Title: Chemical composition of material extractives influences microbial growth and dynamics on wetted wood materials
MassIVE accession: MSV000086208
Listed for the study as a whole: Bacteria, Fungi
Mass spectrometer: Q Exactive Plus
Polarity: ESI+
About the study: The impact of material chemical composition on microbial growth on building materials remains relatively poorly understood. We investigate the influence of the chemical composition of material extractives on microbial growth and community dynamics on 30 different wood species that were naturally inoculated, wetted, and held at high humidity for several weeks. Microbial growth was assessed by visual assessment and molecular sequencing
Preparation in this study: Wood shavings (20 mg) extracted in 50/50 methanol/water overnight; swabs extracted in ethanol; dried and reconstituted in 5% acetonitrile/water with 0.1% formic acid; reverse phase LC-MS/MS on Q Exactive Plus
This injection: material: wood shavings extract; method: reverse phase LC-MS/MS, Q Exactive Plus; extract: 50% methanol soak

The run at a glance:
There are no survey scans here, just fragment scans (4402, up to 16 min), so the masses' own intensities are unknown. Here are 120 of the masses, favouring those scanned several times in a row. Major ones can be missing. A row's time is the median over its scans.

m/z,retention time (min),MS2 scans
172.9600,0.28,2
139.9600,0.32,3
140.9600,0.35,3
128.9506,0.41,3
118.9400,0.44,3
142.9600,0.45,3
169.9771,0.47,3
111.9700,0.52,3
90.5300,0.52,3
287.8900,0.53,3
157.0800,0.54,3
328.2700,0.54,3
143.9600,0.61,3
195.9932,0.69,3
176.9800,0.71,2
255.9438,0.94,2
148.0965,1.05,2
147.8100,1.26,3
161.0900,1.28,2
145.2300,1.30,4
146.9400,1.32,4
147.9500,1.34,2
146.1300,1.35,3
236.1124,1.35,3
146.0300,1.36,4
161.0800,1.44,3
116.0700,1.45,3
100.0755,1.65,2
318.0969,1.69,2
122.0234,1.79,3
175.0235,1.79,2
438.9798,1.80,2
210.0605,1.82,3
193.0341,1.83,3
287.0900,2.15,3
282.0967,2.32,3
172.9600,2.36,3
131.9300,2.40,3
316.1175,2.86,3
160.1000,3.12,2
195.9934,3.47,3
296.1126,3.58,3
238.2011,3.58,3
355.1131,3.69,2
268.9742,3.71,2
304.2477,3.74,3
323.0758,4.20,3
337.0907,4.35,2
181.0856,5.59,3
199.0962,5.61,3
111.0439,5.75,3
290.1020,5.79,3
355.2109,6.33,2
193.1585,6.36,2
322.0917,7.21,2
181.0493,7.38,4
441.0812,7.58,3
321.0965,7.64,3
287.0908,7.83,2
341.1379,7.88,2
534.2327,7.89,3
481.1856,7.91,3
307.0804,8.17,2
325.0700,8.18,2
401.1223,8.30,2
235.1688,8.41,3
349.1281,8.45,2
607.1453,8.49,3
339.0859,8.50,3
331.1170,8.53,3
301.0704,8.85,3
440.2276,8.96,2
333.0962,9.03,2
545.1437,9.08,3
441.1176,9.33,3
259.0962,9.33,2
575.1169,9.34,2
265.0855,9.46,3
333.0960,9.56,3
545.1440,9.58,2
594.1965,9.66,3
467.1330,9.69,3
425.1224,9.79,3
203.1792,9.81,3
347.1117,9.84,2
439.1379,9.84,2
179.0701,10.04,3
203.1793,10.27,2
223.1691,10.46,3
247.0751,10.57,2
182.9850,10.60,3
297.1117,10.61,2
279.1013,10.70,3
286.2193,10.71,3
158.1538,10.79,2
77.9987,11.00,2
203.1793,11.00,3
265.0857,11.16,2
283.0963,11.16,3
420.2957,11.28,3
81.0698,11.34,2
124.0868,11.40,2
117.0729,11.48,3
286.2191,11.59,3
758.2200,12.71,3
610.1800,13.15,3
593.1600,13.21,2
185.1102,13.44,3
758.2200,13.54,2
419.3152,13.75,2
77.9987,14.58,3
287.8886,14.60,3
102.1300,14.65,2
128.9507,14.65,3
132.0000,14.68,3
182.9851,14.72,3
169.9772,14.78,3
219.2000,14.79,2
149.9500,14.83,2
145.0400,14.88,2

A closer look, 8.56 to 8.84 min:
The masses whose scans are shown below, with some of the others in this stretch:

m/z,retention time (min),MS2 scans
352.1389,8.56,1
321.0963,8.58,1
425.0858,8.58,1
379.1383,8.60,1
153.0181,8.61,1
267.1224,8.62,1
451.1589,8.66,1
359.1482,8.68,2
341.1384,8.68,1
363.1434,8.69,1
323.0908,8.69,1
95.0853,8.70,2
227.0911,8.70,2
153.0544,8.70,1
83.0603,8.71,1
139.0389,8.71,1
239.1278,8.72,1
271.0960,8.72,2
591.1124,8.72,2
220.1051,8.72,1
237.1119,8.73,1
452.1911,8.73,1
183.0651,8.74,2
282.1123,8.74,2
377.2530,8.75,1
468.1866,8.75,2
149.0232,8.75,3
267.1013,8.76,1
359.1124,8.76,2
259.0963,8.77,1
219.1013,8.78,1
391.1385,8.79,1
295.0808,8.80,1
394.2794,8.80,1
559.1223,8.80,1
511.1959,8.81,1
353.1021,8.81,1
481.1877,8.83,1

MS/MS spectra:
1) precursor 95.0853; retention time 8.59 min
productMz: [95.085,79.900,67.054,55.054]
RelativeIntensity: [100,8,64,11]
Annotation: Ion formula C7H11+; adduct and structure open. Possibly formed in the source. Confidence 0.99.
Peak formulas, by exact mass: 55.054 C4H7+ loss of C3H4; 67.054 C5H7+ loss of C2H4; 95.085 C7H11+ precursor

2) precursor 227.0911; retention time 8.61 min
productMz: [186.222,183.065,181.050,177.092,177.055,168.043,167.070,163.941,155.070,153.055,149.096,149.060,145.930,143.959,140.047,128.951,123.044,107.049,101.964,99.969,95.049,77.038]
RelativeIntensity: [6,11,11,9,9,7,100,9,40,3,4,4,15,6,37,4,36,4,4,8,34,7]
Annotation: C11H15O5+; most likely C11H14O5 as [M+H]+. No structure assigned. Confidence 0.97.
Peak formulas, by exact mass: 77.038 C6H5+; 95.049 C6H7O+; 123.044 C7H7O2+; 140.047 C7H8O3+•; 155.070 C8H11O3+ loss of C3H4O2; 167.070 C9H11O3+ loss of C2H4O2; 177.055 C10H9O3+; 181.050 C9H9O4+ loss of C2H6O; 183.065 C9H11O4+ loss of C2H4O

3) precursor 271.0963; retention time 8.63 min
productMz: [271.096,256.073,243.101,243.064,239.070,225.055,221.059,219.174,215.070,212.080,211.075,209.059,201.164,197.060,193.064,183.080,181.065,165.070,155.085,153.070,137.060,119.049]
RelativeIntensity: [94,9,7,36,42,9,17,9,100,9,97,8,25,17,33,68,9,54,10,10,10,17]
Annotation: C16H15O4+; most likely C16H14O4 as [M+H]+. No structure assigned. Confidence 0.73.
Peak formulas, by exact mass: 119.049 C8H7O+; 137.060 C8H9O2+; 153.070 C12H9+; 155.085 C12H11+; 165.070 C13H9+; 181.065 C13H9O+ loss of C3H6O3; 183.080 C13H11O+ loss of C3H4O3; 193.064 C14H9O+ loss of C2H6O3; 197.060 C13H9O2+ loss of C3H6O2; 209.059 C14H9O2+ loss of C2H6O2; 211.075 C14H11O2+ loss of C2H4O2; 215.070 C13H11O3+ loss of C3H4O; 221.059 C15H9O2+; 225.055 C14H9O3+ loss of C2H6O; 239.070 C15H11O3+ loss of CH4O; 243.064 C14H11O4+ loss of C2H4; 243.101 C15H15O3+ loss of CO; 271.096 C16H15O4+ precursor
Structure candidates for C16H14O4 [M+H]+, most likely first: COc1cc(C=Cc2ccc(O)c(C=O)c2)ccc1O 33%; COc1cc(C=Cc2ccc(O)cc2)cc(C=O)c1O (in silico) 3%; something else 64%

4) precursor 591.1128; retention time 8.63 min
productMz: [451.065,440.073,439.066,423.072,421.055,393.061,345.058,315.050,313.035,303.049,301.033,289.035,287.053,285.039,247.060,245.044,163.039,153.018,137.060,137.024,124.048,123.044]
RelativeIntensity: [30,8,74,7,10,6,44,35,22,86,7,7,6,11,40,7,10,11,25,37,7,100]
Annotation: C30H23O13+; most likely C30H22O13 as [M+H]+. No structure assigned. Confidence 0.94.
Peak formulas, by exact mass: 123.044 C7H7O2+; 137.024 C7H5O3+; 137.060 C8H9O2+; 153.018 C7H5O4+; 163.039 C9H7O3+; 245.044 C13H9O5+; 247.060 C13H11O5+; 285.039 C15H9O6+; 289.035 C14H9O7+; 303.049 C15H11O7+; 313.035 C16H9O7+; 315.050 C16H11O7+; 393.061 C21H13O8+; 421.055 C22H13O9+; 423.072 C22H15O9+; 439.066 C22H15O10+; 451.065 C23H15O10+

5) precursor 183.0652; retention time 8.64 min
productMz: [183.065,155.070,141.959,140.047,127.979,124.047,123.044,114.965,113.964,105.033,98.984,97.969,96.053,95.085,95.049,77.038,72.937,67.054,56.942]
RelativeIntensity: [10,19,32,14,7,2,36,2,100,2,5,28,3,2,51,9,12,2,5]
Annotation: C9H11O4+; most likely C9H10O4 as [M+H]+. No structure assigned. Some main peaks are unassigned, so the spectrum may be mixed.

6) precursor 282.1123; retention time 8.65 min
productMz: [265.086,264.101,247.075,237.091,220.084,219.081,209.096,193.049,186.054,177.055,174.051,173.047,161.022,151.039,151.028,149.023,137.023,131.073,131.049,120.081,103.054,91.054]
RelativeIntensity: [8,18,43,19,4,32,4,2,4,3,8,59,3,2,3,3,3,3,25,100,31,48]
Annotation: Ion formula C17H16NO3+; adduct and structure open. Confidence 0.99.
Peak formulas, by exact mass: 91.054 C7H7+; 103.054 C8H7+; 120.081 C8H10N+; 131.049 C9H7O+; 173.047 C10H7NO2+•; 237.091 C16H13O2+ loss of CH3NO; 247.075 C17H11O2+ loss of H2O + NH3; 264.101 C17H14NO2+ loss of H2O; 265.086 C17H13O3+ loss of NH3

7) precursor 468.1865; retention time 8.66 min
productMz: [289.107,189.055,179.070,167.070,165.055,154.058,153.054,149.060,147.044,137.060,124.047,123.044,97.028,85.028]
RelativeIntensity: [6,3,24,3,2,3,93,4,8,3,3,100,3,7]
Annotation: C22H30NO10+; most likely C22H26O10 as [M+NH4]+. No structure assigned. Confidence 0.98.
Peak formulas, by exact mass: 85.028 C4H5O2+; 123.044 C7H7O2+; 147.044 C9H7O2+; 153.054 C8H9O3+; 179.070 C10H11O3+; 289.107 C16H17O5+

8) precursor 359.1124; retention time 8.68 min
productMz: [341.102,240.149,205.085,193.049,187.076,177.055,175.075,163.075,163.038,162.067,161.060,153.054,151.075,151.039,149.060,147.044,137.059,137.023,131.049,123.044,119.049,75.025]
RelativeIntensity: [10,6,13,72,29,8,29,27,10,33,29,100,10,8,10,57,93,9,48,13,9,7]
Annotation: Ion formula C19H19O7+; adduct and structure open. Confidence 0.96.
Peak formulas, by exact mass: 119.049 C8H7O+; 123.044 C7H7O2+; 131.049 C9H7O+; 137.023 C7H5O3+; 137.059 C8H9O2+; 147.044 C9H7O2+; 149.060 C9H9O2+; 151.039 C8H7O3+; 151.075 C9H11O2+; 153.054 C8H9O3+; 161.060 C10H9O2+; 162.067 C10H10O2+•; 163.038 C9H7O3+; 163.075 C10H11O2+; 175.075 C11H11O2+; 177.055 C10H9O3+; 187.076 C12H11O2+; 193.049 C10H9O4+; 205.085 C12H13O3+; 341.102 C19H17O6+ loss of H2O

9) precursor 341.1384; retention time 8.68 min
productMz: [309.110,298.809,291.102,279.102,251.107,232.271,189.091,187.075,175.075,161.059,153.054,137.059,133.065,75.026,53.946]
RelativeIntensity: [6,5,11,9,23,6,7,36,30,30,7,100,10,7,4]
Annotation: Ion formula C20H21O5+; adduct and structure open. Confidence 1.00.
Peak formulas, by exact mass: 133.065 C9H9O+; 137.059 C8H9O2+; 153.054 C8H9O3+; 161.059 C10H9O2+; 175.075 C11H11O2+; 187.075 C12H11O2+; 189.091 C12H13O2+; 251.107 C17H15O2+ loss of C3H6O3; 279.102 C18H15O3+ loss of C2H6O2; 291.102 C19H15O3+

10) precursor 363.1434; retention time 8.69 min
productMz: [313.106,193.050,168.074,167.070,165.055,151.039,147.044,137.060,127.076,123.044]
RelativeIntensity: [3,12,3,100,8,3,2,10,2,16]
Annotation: Ion formula C19H23O7+; adduct and structure open. Confidence 1.00.
Peak formulas, by exact mass: 123.044 C7H7O2+; 137.060 C8H9O2+; 165.055 C9H9O3+; 167.070 C9H11O3+; 193.050 C10H9O4+

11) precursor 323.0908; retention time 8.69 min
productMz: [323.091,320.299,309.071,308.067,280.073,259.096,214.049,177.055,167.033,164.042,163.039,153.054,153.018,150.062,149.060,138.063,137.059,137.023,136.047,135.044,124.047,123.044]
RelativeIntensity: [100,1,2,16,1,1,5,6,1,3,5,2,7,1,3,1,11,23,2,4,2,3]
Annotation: Tentative composition C19H15O5+. Confidence 0.76.
Peak formulas, by exact mass: 123.044 C7H7O2+; 135.044 C8H7O2+; 137.023 C7H5O3+; 137.059 C8H9O2+; 149.060 C9H9O2+; 153.018 C7H5O4+; 153.054 C8H9O3+; 163.039 C9H7O3+; 177.055 C10H9O3+; 308.067 C18H12O5+•; 323.091 C19H15O5+ precursor

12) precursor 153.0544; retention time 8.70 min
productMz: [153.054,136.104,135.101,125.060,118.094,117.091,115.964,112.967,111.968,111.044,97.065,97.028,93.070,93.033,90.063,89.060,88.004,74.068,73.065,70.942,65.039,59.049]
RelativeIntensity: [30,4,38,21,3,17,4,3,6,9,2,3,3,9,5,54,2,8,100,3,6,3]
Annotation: Ion formula C8H9O3+; adduct and structure open.

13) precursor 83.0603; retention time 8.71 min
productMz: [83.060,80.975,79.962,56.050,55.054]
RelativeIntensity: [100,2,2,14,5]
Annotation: C4H7N2+; most likely C4H6N2 as [M+H]+. No structure assigned. Confidence 0.95.
Peak formulas, by exact mass: 56.050 C3H6N+ loss of HCN; 83.060 C4H7N2+ precursor
Structure candidates for C4H6N2 [M+H]+, most likely first: 1-Methylimidazole, Cn1ccnc1 34%; 4-methylimidazole, Cc1cnc[nH]1 14%; Fomepizole, Cc1cn[nH]c1 6%; 2-Methylimidazole, Cc1ncc[nH]1 6%; something else 40%

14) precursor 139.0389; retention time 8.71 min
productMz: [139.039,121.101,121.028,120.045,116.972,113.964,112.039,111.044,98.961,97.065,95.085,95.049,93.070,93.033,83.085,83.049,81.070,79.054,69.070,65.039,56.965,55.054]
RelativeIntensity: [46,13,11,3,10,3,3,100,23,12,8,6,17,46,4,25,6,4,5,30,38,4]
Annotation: Ion formula C7H7O3+; adduct and structure open. Confidence 1.00.
Peak formulas, by exact mass: 65.039 C5H5+ loss of C2H2O3; 83.049 C5H7O+ loss of C2O2; 93.033 C6H5O+ loss of CH2O2; 95.049 C6H7O+ loss of CO2; 111.044 C6H7O2+ loss of CO; 121.028 C7H5O2+ loss of H2O; 139.039 C7H7O3+ precursor

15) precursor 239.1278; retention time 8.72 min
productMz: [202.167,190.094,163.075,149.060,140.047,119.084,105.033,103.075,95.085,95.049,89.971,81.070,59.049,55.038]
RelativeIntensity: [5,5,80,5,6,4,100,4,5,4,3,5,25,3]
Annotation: C13H19O4+; most likely C13H18O4 as [M+H]+. No structure assigned. Confidence 0.94. Likely class: Benzene and substituted derivatives.
Peak formulas, by exact mass: 59.049 C3H7O+; 81.070 C6H9+; 95.049 C6H7O+; 95.085 C7H11+; 105.033 C7H5O+; 149.060 C9H9O2+ loss of C4H10O2; 163.075 C10H11O2+ loss of C3H8O2

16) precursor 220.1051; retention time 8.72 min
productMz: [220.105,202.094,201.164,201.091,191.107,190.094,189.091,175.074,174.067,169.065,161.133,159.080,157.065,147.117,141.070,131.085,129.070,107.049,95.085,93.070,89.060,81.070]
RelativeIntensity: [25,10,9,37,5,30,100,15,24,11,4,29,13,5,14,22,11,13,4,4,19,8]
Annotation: Tentative composition C13H15O3+. The selected precursor is its M+1 isotope peak. Confidence 0.51.

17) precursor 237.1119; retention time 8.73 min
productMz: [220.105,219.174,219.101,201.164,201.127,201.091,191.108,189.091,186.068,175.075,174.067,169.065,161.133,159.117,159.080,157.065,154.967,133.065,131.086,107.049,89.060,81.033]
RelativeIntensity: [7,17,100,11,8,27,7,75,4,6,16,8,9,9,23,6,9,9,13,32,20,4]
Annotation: C13H17O4+; most likely C13H16O4 as [M+H]+. No structure assigned. Confidence 0.96.
Peak formulas, by exact mass: 89.060 C4H9O2+; 107.049 C7H7O+; 131.086 C10H11+; 133.065 C9H9O+; 157.065 C11H9O+; 159.080 C11H11O+ loss of C2H6O3; 159.117 C12H15+ loss of CH2O4; 169.065 C12H9O+; 174.067 C11H10O2+•; 175.075 C11H11O2+ loss of C2H6O2; 189.091 C12H13O2+ loss of CH4O2; 201.091 C13H13O2+ loss of 2 H2O; 219.101 C13H15O3+ loss of H2O
Structure candidates for C13H16O4 [M+H]+, most likely first: COc1cc(C2OCC3COCC32)ccc1O 34%; COc1cc(C23COCC2COC3)ccc1O 14%; something else 52%

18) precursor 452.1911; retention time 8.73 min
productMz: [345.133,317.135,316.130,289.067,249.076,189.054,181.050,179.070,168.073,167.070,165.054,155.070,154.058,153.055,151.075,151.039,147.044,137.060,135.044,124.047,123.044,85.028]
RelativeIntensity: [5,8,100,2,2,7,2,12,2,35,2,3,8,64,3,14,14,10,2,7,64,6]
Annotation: Tentative composition C22H30NO9+. Confidence 0.58.
Peak formulas, by exact mass: 85.028 C4H5O2+; 123.044 C7H7O2+; 137.060 C8H9O2+; 147.044 C9H7O2+; 151.039 C8H7O3+; 153.055 C8H9O3+; 167.070 C9H11O3+; 179.070 C10H11O3+; 189.054 C11H9O3+; 316.130 C18H20O5+•; 345.133 C19H21O6+

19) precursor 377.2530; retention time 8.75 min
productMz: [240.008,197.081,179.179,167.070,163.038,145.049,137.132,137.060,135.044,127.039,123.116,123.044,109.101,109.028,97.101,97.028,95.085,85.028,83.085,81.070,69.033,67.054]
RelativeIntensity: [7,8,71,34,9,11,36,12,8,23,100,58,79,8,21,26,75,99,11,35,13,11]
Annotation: C19H37O7+; most likely C19H36O7 as [M+H]+. No structure assigned. Confidence 0.96.
Peak formulas, by exact mass: 67.054 C5H7+; 69.033 C4H5O+; 81.070 C6H9+; 83.085 C6H11+; 85.028 C4H5O2+; 95.085 C7H11+; 97.028 C5H5O2+; 97.101 C7H13+; 109.028 C6H5O2+; 109.101 C8H13+; 123.044 C7H7O2+; 123.116 C9H15+; 127.039 C6H7O3+; 135.044 C8H7O2+; 137.060 C8H9O2+; 137.132 C10H17+; 145.049 C6H9O4+; 163.038 C9H7O3+; 167.070 C9H11O3+; 179.179 C13H23+; 197.081 C10H13O4+

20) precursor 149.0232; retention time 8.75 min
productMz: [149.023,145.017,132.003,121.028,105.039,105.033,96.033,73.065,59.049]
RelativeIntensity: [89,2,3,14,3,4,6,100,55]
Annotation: Tentative composition C8H5O3+. This scan alone may not settle the call. Some main peaks are unassigned, so the spectrum may be mixed.

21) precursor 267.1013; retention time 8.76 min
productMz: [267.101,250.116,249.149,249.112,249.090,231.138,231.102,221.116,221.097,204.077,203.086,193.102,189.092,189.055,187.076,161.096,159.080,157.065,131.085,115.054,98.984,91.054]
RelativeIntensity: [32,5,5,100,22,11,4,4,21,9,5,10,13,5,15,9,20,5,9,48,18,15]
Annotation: Ion formula C17H15O3+; adduct and structure open.

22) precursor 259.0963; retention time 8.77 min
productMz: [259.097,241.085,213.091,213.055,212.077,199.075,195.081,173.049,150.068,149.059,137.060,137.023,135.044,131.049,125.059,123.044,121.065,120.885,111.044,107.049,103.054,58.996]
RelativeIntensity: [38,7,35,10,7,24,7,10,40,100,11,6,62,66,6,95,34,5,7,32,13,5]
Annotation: C15H15O4+; most likely C15H14O4 as [M+H]+. No structure assigned. Confidence 0.92. Likely class: Stilbenes.
Peak formulas, by exact mass: 103.054 C8H7+; 107.049 C7H7O+; 111.044 C6H7O2+; 121.065 C8H9O+; 123.044 C7H7O2+; 125.059 C7H9O2+; 131.049 C9H7O+; 135.044 C8H7O2+; 137.023 C7H5O3+; 137.060 C8H9O2+; 149.059 C9H9O2+; 150.068 C9H10O2+•; 195.081 C14H11O+ loss of CH2O2 + H2O; 199.075 C13H11O2+ loss of C2H4O2; 213.055 C13H9O3+ loss of C2H6O; 213.091 C14H13O2+ loss of CH2O2; 241.085 C15H13O3+ loss of H2O; 259.097 C15H15O4+ precursor

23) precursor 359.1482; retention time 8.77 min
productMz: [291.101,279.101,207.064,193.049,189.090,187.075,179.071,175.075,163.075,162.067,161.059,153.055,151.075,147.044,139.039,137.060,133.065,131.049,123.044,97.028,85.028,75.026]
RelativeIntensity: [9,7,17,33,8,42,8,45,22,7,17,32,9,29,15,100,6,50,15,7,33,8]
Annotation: Tentative composition C20H23O6+. Confidence 0.66.
Peak formulas, by exact mass: 85.028 C4H5O2+; 97.028 C5H5O2+; 123.044 C7H7O2+; 131.049 C9H7O+; 133.065 C9H9O+; 137.060 C8H9O2+; 139.039 C7H7O3+; 147.044 C9H7O2+; 151.075 C9H11O2+; 153.055 C8H9O3+; 161.059 C10H9O2+; 163.075 C10H11O2+; 175.075 C11H11O2+; 179.071 C10H11O3+; 187.075 C12H11O2+; 189.090 C12H13O2+; 193.049 C10H9O4+; 207.064 C11H11O4+; 279.101 C18H15O3+; 291.101 C19H15O3+

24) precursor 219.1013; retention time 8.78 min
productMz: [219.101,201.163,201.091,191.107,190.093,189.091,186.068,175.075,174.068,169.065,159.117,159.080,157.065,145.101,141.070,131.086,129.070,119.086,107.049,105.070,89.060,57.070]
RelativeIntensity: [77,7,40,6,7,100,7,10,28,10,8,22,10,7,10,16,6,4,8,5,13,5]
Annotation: Elutes with scan 17, and together they fit one molecule, C13H16O4, as [M+H]+ there and [M+H-H2O]+ here. The ion is then C13H15O3+.
Peak formulas, by exact mass: 57.070 C4H9+; 105.070 C8H9+; 107.049 C7H7O+; 119.086 C9H11+; 129.070 C10H9+ loss of C3H6O3; 131.086 C10H11+ loss of C3H4O3; 141.070 C11H9+ loss of C2H6O3; 145.101 C11H13+ loss of C2H2O3; 157.065 C11H9O+ loss of C2H6O2; 159.080 C11H11O+ loss of C2H4O2; 169.065 C12H9O+; 174.068 C11H10O2+•; 175.075 C11H11O2+ loss of C2H4O; 189.091 C12H13O2+ loss of CH2O; 191.107 C12H15O2+ loss of CO; 201.091 C13H13O2+ loss of H2O; 219.101 C13H15O3+ precursor

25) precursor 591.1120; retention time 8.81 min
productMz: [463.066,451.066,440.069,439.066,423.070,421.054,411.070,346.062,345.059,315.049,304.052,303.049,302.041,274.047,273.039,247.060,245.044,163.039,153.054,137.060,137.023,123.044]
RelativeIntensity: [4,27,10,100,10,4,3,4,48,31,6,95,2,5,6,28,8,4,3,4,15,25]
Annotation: C30H23O13+; most likely C30H22O13 as [M+H]+. No structure assigned. Confidence 0.94.
Peak formulas, by exact mass: 123.044 C7H7O2+; 137.023 C7H5O3+; 137.060 C8H9O2+; 245.044 C13H9O5+; 247.060 C13H11O5+; 273.039 C14H9O6+; 303.049 C15H11O7+; 315.049 C16H11O7+; 345.059 C17H13O8+; 423.070 C22H15O9+; 439.066 C22H15O10+; 451.066 C23H15O10+

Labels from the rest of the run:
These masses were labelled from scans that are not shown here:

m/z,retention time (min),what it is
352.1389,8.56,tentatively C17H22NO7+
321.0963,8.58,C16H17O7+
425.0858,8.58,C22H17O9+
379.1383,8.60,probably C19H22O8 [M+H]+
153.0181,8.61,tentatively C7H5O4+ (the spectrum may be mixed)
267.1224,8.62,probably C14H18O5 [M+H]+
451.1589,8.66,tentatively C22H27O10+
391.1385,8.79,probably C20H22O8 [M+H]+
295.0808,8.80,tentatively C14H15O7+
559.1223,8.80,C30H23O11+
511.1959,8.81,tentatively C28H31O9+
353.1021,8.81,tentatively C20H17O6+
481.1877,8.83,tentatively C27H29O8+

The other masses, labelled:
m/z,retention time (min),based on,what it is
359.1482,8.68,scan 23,tentatively C20H23O6+
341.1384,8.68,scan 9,C20H21O5+
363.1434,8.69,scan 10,C19H23O7+
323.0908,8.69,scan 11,tentatively C19H15O5+
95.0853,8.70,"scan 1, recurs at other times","C7H11+ (perhaps background, or a peak's tail)"
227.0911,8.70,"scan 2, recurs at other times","probably C11H14O5 [M+H]+ (perhaps background, or a peak's tail)"
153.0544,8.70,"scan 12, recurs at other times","probably C8H9O3+ (perhaps background, or a peak's tail)"
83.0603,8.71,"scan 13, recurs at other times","probably C4H6N2 [M+H]+ (perhaps background, or a peak's tail)"
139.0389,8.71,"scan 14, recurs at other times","C7H7O3+ (perhaps background, or a peak's tail)"
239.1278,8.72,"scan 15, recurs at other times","probably C13H18O4 [M+H]+ (perhaps background, or a peak's tail)"
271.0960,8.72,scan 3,probably C16H14O4 [M+H]+
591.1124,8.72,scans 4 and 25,probably C30H22O13 [M+H]+
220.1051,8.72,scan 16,perhaps an isotope peak of C13H15O3+
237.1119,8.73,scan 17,probably C13H16O4 [M+H]+
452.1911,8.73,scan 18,tentatively C22H30NO9+
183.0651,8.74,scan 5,probably C9H10O4 [M+H]+ (the spectrum may be mixed)
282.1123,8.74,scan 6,C17H16NO3+
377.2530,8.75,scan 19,probably C19H36O7 [M+H]+
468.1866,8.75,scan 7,probably C22H26O10 [M+NH4]+
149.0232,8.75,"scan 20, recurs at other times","tentatively C8H5O3+ (the spectrum may be mixed) (perhaps background, or a peak's tail)"
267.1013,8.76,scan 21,probably C17H15O3+
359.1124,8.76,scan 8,C19H19O7+
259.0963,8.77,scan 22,probably C15H14O4 [M+H]+
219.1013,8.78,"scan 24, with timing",probably [M+H-H2O]+ of the molecule that gives 237.1119 (C13H16O4)
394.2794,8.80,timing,probably [M+NH4]+ of the molecule that gives 377.2530 (C19H36O7)

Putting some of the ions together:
- At 8.73 min, 2 masses probably come from one molecule, C13H16O4: 237.1119 [M+H]+ and 219.1013 [M+H-H2O]+.
- At 8.75 min, 2 masses probably come from one molecule, C19H36O7: 377.2530 [M+H]+ and 394.2794 [M+NH4]+.